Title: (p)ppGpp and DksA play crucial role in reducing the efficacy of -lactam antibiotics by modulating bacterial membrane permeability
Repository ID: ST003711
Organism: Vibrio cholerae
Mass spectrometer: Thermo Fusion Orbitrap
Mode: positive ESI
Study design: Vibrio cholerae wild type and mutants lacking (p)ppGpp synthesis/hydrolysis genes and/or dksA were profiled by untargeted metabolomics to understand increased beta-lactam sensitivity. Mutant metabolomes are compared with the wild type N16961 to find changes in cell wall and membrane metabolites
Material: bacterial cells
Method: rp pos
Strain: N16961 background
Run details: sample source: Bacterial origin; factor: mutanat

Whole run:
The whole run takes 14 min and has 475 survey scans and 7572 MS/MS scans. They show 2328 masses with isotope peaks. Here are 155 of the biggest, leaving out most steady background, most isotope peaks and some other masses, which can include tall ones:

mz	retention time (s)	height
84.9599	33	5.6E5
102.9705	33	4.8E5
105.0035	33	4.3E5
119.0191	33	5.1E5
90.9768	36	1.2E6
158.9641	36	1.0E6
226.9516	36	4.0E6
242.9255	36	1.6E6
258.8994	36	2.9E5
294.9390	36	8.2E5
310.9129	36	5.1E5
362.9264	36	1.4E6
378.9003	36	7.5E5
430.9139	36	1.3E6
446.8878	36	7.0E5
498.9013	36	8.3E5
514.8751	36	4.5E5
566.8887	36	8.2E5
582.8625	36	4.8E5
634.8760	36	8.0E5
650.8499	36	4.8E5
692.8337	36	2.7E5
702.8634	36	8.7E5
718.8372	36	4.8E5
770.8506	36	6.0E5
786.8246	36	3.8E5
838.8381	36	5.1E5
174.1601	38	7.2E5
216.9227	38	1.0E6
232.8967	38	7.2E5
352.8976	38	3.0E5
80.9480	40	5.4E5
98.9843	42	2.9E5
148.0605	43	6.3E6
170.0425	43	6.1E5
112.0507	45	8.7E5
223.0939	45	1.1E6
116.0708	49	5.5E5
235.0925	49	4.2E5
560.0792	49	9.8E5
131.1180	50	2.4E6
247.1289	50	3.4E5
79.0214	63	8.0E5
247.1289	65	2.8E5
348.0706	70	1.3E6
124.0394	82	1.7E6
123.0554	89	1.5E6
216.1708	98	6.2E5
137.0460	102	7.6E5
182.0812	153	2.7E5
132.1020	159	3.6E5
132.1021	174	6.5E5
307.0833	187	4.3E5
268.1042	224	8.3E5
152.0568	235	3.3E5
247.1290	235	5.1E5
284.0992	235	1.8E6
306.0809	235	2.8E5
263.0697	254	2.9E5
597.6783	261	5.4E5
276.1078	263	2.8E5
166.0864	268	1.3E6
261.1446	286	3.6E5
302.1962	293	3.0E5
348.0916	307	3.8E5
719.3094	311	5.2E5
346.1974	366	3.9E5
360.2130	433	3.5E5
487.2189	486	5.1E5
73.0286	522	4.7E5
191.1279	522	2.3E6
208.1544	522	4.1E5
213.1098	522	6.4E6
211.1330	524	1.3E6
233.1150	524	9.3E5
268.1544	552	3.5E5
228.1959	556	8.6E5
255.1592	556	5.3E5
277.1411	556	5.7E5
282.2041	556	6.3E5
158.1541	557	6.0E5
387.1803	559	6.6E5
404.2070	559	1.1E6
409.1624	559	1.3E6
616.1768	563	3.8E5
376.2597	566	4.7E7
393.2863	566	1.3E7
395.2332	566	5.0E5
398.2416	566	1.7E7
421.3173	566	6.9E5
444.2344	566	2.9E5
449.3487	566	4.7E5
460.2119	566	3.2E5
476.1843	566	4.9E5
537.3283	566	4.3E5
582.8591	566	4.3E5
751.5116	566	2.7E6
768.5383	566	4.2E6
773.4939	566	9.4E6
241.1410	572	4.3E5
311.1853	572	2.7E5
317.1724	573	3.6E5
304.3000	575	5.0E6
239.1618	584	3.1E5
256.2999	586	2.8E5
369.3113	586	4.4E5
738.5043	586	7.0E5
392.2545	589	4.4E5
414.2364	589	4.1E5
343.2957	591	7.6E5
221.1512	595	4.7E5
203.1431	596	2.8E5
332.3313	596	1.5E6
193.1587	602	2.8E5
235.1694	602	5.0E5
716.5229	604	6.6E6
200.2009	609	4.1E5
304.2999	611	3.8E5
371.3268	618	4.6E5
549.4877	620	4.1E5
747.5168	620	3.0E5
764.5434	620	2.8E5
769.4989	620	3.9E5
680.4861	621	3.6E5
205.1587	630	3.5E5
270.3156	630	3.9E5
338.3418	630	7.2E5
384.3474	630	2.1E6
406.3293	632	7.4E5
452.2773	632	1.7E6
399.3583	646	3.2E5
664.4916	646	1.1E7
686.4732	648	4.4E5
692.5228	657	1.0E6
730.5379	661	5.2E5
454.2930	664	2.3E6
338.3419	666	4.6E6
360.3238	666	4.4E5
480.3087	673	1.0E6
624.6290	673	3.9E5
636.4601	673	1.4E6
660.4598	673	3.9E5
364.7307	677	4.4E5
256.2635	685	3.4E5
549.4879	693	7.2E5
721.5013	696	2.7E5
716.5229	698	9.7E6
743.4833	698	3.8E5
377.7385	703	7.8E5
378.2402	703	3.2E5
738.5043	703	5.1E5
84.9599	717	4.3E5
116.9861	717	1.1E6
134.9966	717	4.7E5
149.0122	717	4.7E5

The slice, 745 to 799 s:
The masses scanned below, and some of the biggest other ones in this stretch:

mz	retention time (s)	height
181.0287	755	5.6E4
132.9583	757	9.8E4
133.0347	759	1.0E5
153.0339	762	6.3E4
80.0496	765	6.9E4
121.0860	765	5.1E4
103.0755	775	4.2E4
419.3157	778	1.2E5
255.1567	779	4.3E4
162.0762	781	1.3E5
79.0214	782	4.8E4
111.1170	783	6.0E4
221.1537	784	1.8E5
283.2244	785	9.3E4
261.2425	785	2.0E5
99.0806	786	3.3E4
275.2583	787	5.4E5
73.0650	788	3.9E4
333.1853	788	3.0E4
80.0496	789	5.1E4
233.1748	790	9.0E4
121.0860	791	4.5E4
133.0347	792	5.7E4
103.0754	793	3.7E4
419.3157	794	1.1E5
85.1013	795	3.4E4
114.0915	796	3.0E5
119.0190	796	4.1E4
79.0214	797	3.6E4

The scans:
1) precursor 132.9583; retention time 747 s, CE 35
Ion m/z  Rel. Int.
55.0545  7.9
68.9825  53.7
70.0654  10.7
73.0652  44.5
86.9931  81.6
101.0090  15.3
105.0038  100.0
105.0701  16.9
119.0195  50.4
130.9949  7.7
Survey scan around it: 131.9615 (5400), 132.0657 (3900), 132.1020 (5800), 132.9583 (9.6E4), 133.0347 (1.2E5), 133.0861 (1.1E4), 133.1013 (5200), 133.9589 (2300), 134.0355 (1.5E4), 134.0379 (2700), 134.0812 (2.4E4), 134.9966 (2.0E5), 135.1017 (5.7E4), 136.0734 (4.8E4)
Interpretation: Formula: undetermined. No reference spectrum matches. The spectrum may be mixed.

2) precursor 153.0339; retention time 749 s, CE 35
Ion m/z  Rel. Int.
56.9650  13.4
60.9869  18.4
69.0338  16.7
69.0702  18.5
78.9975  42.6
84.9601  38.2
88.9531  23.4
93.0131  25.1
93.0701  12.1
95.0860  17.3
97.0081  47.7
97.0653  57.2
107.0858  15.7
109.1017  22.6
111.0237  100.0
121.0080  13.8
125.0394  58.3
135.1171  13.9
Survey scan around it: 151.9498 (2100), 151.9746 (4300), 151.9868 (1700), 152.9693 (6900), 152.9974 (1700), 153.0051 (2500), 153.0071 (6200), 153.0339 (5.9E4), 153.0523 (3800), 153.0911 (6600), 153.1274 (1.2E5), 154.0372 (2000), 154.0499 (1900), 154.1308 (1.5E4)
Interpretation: Losses from the precursor: CO to 125.0394, C2H2O to 111.0237. Formula: undetermined. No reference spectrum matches. The spectrum may be mixed.

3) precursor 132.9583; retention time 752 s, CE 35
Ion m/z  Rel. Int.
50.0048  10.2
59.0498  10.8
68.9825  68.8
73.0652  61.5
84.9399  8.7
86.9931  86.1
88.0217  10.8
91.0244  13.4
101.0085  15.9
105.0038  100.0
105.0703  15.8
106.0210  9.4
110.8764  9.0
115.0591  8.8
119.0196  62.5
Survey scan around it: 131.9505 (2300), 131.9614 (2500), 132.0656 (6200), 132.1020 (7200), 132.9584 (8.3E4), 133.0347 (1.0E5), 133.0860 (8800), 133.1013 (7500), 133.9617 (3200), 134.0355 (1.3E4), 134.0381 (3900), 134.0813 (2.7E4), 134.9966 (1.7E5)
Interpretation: Formula: undetermined. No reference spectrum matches. The spectrum may be mixed.

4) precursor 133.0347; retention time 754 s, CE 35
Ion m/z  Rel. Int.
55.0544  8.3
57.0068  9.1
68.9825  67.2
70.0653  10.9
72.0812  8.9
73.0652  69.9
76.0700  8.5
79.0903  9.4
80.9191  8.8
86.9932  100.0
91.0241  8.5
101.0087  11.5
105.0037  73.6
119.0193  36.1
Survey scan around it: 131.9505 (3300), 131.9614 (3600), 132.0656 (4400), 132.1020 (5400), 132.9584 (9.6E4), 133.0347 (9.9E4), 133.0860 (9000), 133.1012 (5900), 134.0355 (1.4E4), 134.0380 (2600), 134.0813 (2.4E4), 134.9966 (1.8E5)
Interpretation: Probably not a sample metabolite as such: magnesium adduct ion, MgC3H9O4+. The spectrum may be mixed.

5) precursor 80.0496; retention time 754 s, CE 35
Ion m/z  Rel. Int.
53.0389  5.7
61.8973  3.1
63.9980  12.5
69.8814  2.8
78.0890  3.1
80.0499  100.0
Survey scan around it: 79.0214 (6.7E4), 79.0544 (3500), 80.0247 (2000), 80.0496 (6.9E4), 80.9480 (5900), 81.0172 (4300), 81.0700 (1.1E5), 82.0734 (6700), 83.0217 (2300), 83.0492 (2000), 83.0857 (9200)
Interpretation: Best ion formula, uncertain: C5H6N+.

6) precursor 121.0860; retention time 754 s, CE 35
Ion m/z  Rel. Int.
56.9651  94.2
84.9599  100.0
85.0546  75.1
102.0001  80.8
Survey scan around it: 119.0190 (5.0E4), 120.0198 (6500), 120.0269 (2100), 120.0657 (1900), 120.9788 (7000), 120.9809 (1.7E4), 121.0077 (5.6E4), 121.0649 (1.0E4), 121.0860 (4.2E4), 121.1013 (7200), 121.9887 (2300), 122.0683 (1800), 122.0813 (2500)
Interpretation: Ion C5H13O3+, likely [M+H]+ of C5H12O3; structure open. Some main peaks are unassigned, so the spectrum may be mixed. The spectrum may be mixed.

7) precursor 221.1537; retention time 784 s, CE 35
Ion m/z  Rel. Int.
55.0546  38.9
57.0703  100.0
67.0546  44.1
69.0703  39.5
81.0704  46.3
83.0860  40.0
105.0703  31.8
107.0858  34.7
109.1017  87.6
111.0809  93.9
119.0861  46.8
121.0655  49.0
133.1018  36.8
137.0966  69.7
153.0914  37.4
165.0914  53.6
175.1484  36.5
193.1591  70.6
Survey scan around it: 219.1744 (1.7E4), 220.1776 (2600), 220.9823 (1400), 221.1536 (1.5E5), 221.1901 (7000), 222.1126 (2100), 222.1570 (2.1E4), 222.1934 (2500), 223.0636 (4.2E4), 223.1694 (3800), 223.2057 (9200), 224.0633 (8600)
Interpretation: Ion formula C14H21O2+; adduct and structure open.
Peaks: 55.0546 = C4H7+; 57.0703 = C4H9+; 67.0546 = C5H7+; 69.0703 = C5H9+; 81.0704 = C6H9+; 83.0860 = C6H11+; 105.0703 = C8H9+; 107.0858 = C8H11+; 109.1017 = C8H13+; 111.0809 = C7H11O+; 119.0861 = C9H11+; 121.0655 = C8H9O+; 133.1018 = C10H13+ (C4H8O2 lost); 137.0966 = C9H13O+ (C5H8O lost); 153.0914 = C9H13O2+ (C5H8 lost); 165.0914 = C10H13O2+ (C4H8 lost); 175.1484 = C13H19+ (CH2O2 lost); 193.1591 = C13H21O+ (CO lost)

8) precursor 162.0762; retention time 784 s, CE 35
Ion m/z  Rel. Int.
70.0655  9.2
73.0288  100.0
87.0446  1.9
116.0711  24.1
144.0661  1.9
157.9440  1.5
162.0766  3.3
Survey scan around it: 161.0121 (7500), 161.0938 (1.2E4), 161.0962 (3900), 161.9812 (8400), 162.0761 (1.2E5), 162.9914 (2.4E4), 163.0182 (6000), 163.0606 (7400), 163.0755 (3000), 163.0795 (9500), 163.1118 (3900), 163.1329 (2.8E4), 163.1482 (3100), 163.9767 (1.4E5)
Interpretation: Ion formula C6H12NO4+; adduct and structure open.
Peaks: 70.0655 = C4H8N+ (C2H4O4 lost); 73.0288 = C3H5O2+ (C3H7NO2 lost); 116.0711 = C5H10NO2+ (CH2O2 lost); 162.0766 = C6H12NO4+ (precursor)

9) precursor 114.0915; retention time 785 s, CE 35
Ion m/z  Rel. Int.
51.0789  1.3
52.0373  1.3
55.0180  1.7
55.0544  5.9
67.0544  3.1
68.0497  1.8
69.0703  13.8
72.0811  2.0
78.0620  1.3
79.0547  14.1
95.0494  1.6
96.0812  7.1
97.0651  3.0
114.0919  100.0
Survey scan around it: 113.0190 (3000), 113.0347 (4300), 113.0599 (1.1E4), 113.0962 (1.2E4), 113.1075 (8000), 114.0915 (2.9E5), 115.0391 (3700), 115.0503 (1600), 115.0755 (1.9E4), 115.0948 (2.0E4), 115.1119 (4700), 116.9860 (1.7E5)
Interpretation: Ion formula C6H12NO+; adduct and structure open.
Peaks: 55.0180 = C3H3O+ (C3H9N lost); 55.0544 = C4H7+ (C2H5NO lost); 67.0544 = C5H7+ (CH5NO lost); 68.0497 = C4H6N+ (C2H6O lost); 69.0703 = C5H9+ (CH3NO lost); 72.0811 = C4H10N+ (C2H2O lost); 79.0547 = C6H7+ (H2O + NH3 lost); 96.0812 = C6H10N+ (H2O lost); 97.0651 = C6H9O+ (NH3 lost); 114.0919 = C6H12NO+ (precursor)

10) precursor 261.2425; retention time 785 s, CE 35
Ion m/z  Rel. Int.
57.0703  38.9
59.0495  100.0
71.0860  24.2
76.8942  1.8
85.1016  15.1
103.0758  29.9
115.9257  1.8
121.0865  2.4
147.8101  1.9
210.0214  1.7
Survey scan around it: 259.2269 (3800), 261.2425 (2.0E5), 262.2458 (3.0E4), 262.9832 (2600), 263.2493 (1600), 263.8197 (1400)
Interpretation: Ion C15H33O3+, likely [M+H]+ of C15H32O3; structure open. Class: Organooxygen compounds.
Peaks: 57.0703 = C4H9+; 59.0495 = C3H7O+; 71.0860 = C5H11+; 85.1016 = C6H13+; 103.0758 = C5H11O2+
Structure candidates for C15H32O3 [M+H]+, most likely first: 1-[2-(2-methoxyethoxy)ethoxy]decane, CCCCCCCCCCOCCOCCOC, p=45%; not listed, p=55%

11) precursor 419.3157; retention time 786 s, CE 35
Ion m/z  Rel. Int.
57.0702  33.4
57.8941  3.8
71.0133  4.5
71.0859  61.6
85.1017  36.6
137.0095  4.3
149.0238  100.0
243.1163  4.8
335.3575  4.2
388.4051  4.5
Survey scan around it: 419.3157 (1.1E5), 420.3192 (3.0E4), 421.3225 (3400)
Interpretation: Ion C26H43O4+; neutral C26H42O4, RDBE 6; structure open.
Peaks: 57.0702 = C4H9+; 71.0133 = C3H3O2+; 71.0859 = C5H11+; 85.1017 = C6H13+; 149.0238 = C8H5O3+

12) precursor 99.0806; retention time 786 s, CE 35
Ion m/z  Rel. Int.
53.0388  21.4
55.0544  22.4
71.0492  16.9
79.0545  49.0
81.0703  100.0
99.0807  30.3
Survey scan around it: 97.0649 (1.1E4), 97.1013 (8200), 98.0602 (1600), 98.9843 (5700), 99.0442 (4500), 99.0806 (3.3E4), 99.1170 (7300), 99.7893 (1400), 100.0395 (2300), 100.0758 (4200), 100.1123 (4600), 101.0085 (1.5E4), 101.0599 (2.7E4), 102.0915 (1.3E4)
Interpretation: Ion C6H11O+, likely [M+H]+ of C6H10O; structure open.
Peaks: 53.0388 = C4H5+ (C2H6O lost); 55.0544 = C4H7+ (C2H4O lost); 71.0492 = C4H7O+ (C2H4 lost); 81.0703 = C6H9+ (H2O lost); 99.0807 = C6H11O+ (precursor)
Structure candidates for C6H10O [M+H]+, most likely first: Cyclohexanone, O=C1CCCCC1, p=13%; 3-methylcyclopentanone, CC1CCC(=O)C1, p=8%; 4-hexen-3-one, CC=CC(=O)CC, p=7%; not listed, p=72%

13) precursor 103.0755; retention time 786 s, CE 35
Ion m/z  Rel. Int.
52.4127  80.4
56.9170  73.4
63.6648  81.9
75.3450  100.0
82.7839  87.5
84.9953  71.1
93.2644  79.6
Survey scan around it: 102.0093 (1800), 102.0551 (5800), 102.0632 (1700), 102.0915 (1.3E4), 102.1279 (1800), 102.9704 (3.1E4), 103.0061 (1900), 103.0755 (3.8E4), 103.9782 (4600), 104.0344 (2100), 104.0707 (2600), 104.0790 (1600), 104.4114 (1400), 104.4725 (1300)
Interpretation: Best ion formula, uncertain: C5H11O2+. This scan alone may not settle the call. Some main peaks are unassigned, so the spectrum may be mixed.

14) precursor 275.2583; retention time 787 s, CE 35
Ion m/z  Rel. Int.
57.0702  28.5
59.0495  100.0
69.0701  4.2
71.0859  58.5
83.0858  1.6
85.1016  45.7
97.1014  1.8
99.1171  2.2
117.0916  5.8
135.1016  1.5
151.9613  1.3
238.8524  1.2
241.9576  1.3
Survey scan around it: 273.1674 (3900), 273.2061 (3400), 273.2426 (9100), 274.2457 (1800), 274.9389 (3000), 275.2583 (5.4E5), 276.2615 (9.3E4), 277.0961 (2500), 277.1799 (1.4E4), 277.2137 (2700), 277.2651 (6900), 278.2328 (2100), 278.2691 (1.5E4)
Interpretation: Ion C16H35O3+, likely [M+H]+ of C16H34O3; structure open.
Peaks: 57.0702 = C4H9+; 59.0495 = C3H7O+; 69.0701 = C5H9+; 71.0859 = C5H11+; 85.1016 = C6H13+; 117.0916 = C6H13O2+
Structure candidates for C16H34O3 [M+H]+, most likely first: 1-(1-decoxypropan-2-yloxy)propan-2-ol, CCCCCCCCCCOCC(C)OCC(C)O, p=11%; CC(C)CCCC(C)CCOCC(C)OCC(C)O (in silico), p=8%; not listed, p=81%

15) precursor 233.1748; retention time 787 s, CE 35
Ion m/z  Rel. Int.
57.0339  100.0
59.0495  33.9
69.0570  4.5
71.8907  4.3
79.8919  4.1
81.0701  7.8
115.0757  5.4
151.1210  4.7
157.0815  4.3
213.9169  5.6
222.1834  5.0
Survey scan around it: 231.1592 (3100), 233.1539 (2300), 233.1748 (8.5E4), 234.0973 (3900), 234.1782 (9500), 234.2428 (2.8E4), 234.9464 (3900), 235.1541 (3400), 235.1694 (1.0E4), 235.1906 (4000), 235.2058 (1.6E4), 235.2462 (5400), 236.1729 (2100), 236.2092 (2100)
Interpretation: Ion formula C12H25O4+; adduct and structure open.
Peaks: 57.0339 = C3H5O+; 59.0495 = C3H7O+; 81.0701 = C6H9+; 115.0757 = C6H11O2+
Structure candidates, most likely first: C=CCOCC(C)OCC(C)OCC(C)O as [M+H]+, p=5%; Tetrapropylene glycol, CC(O)COC(C)COC(C)COC(C)CO as [M+H-H2O]+, p=5%; not listed, p=90%

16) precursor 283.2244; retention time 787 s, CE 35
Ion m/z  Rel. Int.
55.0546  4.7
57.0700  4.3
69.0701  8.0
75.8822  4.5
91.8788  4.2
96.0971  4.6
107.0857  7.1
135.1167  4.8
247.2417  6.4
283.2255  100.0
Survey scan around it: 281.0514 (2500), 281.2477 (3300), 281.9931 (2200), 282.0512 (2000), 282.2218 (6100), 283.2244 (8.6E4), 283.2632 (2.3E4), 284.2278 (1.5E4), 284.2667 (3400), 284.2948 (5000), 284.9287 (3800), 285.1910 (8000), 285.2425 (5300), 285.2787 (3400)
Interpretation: Ion C15H32NaO3+, likely [M+Na]+ of C15H32O3; structure open. Class: Organooxygen compounds. This ion alone may not settle the call.
Peaks: 55.0546 = C4H7+; 57.0700 = C4H9+; 69.0701 = C5H9+; 107.0857 = C8H11+; 135.1167 = C10H15+; 283.2255 = C15H32NaO3+ (precursor)

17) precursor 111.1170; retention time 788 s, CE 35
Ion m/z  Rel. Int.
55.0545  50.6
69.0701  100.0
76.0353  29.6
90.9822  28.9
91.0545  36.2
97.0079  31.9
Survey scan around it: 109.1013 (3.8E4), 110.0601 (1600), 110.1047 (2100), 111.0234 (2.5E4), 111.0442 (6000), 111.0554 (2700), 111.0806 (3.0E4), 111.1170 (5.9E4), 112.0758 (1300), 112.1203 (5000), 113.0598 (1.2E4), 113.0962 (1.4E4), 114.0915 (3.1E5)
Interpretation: Ion formula C8H15+; adduct and structure open.
Peaks: 55.0545 = C4H7+ (C4H8 lost); 69.0701 = C5H9+ (C3H6 lost)

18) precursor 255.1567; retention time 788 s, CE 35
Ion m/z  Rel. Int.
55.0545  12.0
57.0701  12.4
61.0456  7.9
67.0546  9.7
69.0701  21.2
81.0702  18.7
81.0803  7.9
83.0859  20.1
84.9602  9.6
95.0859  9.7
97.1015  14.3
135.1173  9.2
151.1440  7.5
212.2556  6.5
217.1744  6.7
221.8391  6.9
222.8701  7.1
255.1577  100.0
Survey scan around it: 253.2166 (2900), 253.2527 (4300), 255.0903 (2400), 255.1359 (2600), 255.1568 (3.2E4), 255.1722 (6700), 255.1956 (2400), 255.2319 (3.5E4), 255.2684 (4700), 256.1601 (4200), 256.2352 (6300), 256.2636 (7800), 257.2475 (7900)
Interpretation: Ion formula C12H24NaO4+; adduct and structure open. This ion alone may not settle the call.
Peaks: 55.0545 = C4H7+; 57.0701 = C4H9+; 67.0546 = C5H7+; 69.0701 = C5H9+; 81.0702 = C6H9+; 83.0859 = C6H11+; 95.0859 = C7H11+; 97.1015 = C7H13+; 135.1173 = C10H15+; 255.1577 = C12H24NaO4+ (precursor)

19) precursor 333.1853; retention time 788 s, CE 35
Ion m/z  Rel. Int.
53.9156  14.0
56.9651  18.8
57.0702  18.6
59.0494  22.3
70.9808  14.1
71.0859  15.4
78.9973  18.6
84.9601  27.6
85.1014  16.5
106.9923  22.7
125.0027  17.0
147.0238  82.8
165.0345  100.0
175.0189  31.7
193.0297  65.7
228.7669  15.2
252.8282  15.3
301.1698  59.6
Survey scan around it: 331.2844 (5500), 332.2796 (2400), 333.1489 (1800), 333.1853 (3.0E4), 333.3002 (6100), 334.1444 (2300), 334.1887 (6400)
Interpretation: Candidate ion formulas, none certain: C23H25O2+, score 0.82. If C23H25O2+: assigned ions: 85.1014 C6H13+, 71.0859 C5H11+, 59.0494 C3H7O+, 57.0702 C4H9+. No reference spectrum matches.

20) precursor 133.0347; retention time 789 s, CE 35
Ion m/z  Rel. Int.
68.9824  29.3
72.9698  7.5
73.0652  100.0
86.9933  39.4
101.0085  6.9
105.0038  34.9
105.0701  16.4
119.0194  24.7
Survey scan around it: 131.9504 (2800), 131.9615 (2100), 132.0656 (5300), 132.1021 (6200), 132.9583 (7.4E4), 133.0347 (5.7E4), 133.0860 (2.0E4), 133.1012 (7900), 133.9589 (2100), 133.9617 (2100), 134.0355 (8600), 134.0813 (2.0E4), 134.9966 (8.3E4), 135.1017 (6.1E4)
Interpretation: Probably not a sample metabolite as such: magnesium adduct ion, MgC3H9O4+. The spectrum may be mixed.

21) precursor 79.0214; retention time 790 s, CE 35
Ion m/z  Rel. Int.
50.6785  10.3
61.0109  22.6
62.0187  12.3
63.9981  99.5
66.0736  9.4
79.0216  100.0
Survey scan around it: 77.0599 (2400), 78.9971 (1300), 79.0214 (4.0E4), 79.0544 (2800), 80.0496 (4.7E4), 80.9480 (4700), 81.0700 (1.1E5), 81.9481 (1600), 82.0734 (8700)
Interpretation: C2H6OS, seen as [M+H]+; assigned to Dimethyl sulfoxide, C[S+](C)[O-].
Peaks: 61.0109 = C2H5S+ (H2O lost); 79.0216 = C2H7OS+ (precursor)
Structure candidates for C2H6OS [M+H]+, most likely first: Dimethyl sulfoxide, C[S+](C)[O-], p=90%; not listed, p=10%

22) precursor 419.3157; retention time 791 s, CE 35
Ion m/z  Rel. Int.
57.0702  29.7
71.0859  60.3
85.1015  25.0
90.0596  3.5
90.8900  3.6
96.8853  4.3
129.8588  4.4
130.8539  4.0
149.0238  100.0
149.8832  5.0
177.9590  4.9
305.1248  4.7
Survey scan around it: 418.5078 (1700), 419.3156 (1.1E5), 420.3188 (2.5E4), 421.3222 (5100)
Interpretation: Candidate ion formulas, none certain: C26H43O4+, score 0.87. If right, neutral C26H42O4, [M+H]+. If C26H43O4+: assigned product ions: 149.0238 C8H5O3+, 85.1015 C6H13+, 71.0859 C5H11+, 57.0702 C4H9+. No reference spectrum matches.

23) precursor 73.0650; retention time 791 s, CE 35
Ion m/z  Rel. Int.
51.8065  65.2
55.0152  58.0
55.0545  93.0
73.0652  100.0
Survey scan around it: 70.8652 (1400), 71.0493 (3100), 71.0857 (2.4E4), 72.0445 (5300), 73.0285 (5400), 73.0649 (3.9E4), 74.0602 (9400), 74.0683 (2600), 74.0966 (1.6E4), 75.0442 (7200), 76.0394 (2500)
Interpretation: Ion formula C4H9O+; adduct and structure open. This scan alone may not settle the call.

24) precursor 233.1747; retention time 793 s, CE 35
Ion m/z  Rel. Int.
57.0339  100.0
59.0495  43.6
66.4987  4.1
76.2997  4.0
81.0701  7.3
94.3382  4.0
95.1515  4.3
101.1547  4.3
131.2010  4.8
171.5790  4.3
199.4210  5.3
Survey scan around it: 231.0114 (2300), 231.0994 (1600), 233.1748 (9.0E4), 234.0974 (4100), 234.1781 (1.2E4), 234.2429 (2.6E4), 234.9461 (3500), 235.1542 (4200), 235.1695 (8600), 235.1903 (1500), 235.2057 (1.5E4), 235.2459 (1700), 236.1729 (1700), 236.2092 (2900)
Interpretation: Ion formula C12H25O4+; adduct and structure open.
Peaks: 57.0339 = C3H5O+; 59.0495 = C3H7O+; 81.0701 = C6H9+
Structure candidates, most likely first: C=CCOCC(C)OCC(C)OCC(C)O as [M+H]+, p=5%; Tetrapropylene glycol, CC(O)COC(C)COC(C)COC(C)CO as [M+H-H2O]+, p=5%; not listed, p=90%

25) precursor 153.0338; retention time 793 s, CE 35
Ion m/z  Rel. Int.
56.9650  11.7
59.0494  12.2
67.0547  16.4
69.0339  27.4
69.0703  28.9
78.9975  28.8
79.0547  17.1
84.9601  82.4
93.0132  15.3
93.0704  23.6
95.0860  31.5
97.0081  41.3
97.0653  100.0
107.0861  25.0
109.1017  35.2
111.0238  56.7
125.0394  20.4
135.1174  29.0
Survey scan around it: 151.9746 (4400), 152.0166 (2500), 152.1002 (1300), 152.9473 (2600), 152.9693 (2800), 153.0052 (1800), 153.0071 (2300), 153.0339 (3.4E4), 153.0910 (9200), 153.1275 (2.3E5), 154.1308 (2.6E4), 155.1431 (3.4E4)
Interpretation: Losses from the precursor: C2H2O to 111.0238. Small ions: 79.0547 C6H7+, 59.0494 C3H7O+. Formula: undetermined. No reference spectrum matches. The spectrum may be mixed.

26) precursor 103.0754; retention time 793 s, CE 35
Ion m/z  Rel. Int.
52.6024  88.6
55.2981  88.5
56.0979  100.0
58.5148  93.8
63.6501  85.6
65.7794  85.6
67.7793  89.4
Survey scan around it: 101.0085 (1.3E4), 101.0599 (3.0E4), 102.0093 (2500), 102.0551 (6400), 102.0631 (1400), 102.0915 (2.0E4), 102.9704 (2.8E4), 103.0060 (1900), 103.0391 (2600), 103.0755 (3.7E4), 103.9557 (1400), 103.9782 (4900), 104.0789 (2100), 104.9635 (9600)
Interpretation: Best ion formula, uncertain: C5H11O2+. This scan alone may not settle the call. Some main peaks are unassigned, so the spectrum may be mixed.

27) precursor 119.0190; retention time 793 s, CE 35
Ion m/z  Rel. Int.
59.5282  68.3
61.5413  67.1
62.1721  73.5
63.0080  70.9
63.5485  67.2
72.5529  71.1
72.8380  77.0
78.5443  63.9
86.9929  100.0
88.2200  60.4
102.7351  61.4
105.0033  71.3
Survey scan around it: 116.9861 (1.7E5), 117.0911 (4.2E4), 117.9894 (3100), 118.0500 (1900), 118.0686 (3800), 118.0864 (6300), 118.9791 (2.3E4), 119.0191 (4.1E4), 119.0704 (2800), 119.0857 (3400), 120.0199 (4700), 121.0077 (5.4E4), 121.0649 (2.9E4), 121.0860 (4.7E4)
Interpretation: Probably not a sample metabolite as such: magnesium adduct ion, MgC3H6NONa+.

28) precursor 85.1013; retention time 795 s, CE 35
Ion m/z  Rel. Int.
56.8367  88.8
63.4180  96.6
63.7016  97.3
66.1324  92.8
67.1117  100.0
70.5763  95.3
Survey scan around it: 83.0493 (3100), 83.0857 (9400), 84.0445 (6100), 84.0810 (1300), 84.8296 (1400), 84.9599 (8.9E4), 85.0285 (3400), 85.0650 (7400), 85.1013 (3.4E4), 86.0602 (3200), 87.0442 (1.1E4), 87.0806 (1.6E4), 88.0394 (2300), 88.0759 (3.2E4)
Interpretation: Best ion formula, uncertain: C6H13+. This scan alone may not settle the call. Some main peaks are unassigned, so the spectrum may be mixed. The spectrum may be mixed.

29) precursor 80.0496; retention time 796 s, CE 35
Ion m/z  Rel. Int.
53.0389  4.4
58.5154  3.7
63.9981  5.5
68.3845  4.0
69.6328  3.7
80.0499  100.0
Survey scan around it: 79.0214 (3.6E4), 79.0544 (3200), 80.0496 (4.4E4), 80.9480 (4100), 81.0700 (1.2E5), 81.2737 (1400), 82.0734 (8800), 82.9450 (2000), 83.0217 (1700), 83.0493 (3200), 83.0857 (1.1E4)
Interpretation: Best ion formula, uncertain: C5H6N+.

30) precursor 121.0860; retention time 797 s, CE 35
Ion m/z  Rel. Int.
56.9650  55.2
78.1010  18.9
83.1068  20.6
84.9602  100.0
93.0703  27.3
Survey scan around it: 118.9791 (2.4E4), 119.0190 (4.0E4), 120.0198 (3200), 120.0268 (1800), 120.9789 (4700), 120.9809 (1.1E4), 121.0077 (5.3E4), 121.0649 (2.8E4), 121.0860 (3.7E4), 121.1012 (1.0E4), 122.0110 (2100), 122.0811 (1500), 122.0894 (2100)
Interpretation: Best ion formula, uncertain: C5H13O3+. Some main peaks are unassigned, so the spectrum may be mixed. The spectrum may be mixed.

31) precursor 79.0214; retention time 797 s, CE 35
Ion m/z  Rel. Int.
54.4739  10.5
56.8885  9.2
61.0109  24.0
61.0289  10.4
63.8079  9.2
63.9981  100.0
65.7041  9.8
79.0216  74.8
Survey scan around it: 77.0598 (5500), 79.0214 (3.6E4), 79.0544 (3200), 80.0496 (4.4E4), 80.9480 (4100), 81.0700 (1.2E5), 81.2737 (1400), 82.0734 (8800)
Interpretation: [M+H]+ of C2H6OS; probably Dimethyl sulfoxide, C[S+](C)[O-] or a near isomer. Class: Sulfoxides.
Peaks: 61.0109 = C2H5S+ (H2O lost); 79.0216 = C2H7OS+ (precursor)
Structure candidates for C2H6OS [M+H]+, most likely first: Dimethyl sulfoxide, C[S+](C)[O-], p=38%; 2-Mercaptoethanol, OCCS, p=11%; 1-sulfanylethanol, CC(O)S, p=4%; not listed, p=47%

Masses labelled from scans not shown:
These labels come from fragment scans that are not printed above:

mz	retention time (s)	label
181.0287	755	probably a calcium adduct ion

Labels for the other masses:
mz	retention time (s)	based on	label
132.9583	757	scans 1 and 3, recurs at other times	no label (perhaps background, or a peak's tail)
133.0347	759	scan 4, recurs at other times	probably a magnesium adduct ion (perhaps background, or a peak's tail)
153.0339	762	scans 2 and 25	no label
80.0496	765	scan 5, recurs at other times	tentatively C5H6N+ (perhaps background, or a peak's tail)
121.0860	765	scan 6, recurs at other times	probably C5H12O3 [M+H]+ (the spectrum may be mixed) (perhaps background, or a peak's tail)
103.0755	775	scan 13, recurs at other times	tentatively C5H11O2+ (the spectrum may be mixed) (perhaps background, or a peak's tail)
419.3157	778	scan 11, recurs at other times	C26H43O4+ (perhaps background, or a peak's tail)
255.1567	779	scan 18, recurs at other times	probably C12H24NaO4+ (perhaps background, or a peak's tail)
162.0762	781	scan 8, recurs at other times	C6H12NO4+ (perhaps background, or a peak's tail)
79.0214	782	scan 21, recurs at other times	Dimethyl sulfoxide, C2H6OS [M+H]+, usually a lab contaminant (perhaps background, or a peak's tail)
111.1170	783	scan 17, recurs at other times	C8H15+ (perhaps background, or a peak's tail)
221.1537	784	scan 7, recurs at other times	C14H21O2+ (perhaps background, or a peak's tail)
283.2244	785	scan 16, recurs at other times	probably C15H32O3 [M+Na]+ (perhaps background, or a peak's tail)
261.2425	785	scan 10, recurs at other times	probably C15H32O3 [M+H]+ (perhaps background, or a peak's tail)
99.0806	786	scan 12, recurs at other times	probably C6H10O [M+H]+ (perhaps background, or a peak's tail)
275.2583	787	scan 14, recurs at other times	probably C16H34O3 [M+H]+ (perhaps background, or a peak's tail)
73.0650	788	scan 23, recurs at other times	probably C4H9O+ (perhaps background, or a peak's tail)
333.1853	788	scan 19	no label
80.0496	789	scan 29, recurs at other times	tentatively C5H6N+ (perhaps background, or a peak's tail)
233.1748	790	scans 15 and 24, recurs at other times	C12H25O4+ (perhaps background, or a peak's tail)
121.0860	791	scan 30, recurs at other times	tentatively C5H13O3+ (the spectrum may be mixed) (perhaps background, or a peak's tail)
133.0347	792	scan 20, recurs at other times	probably a magnesium adduct ion (perhaps background, or a peak's tail)
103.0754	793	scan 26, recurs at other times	tentatively C5H11O2+ (the spectrum may be mixed) (perhaps background, or a peak's tail)
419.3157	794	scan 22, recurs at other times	no label (perhaps background, or a peak's tail)
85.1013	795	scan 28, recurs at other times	tentatively C6H13+ (the spectrum may be mixed) (perhaps background, or a peak's tail)
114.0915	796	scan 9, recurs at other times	C6H12NO+ (perhaps background, or a peak's tail)
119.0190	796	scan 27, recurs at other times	probably a magnesium adduct ion (perhaps background, or a peak's tail)
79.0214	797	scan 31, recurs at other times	likely Dimethyl sulfoxide or an isomer, C2H6OS [M+H]+, usually a lab contaminant (perhaps background, or a peak's tail)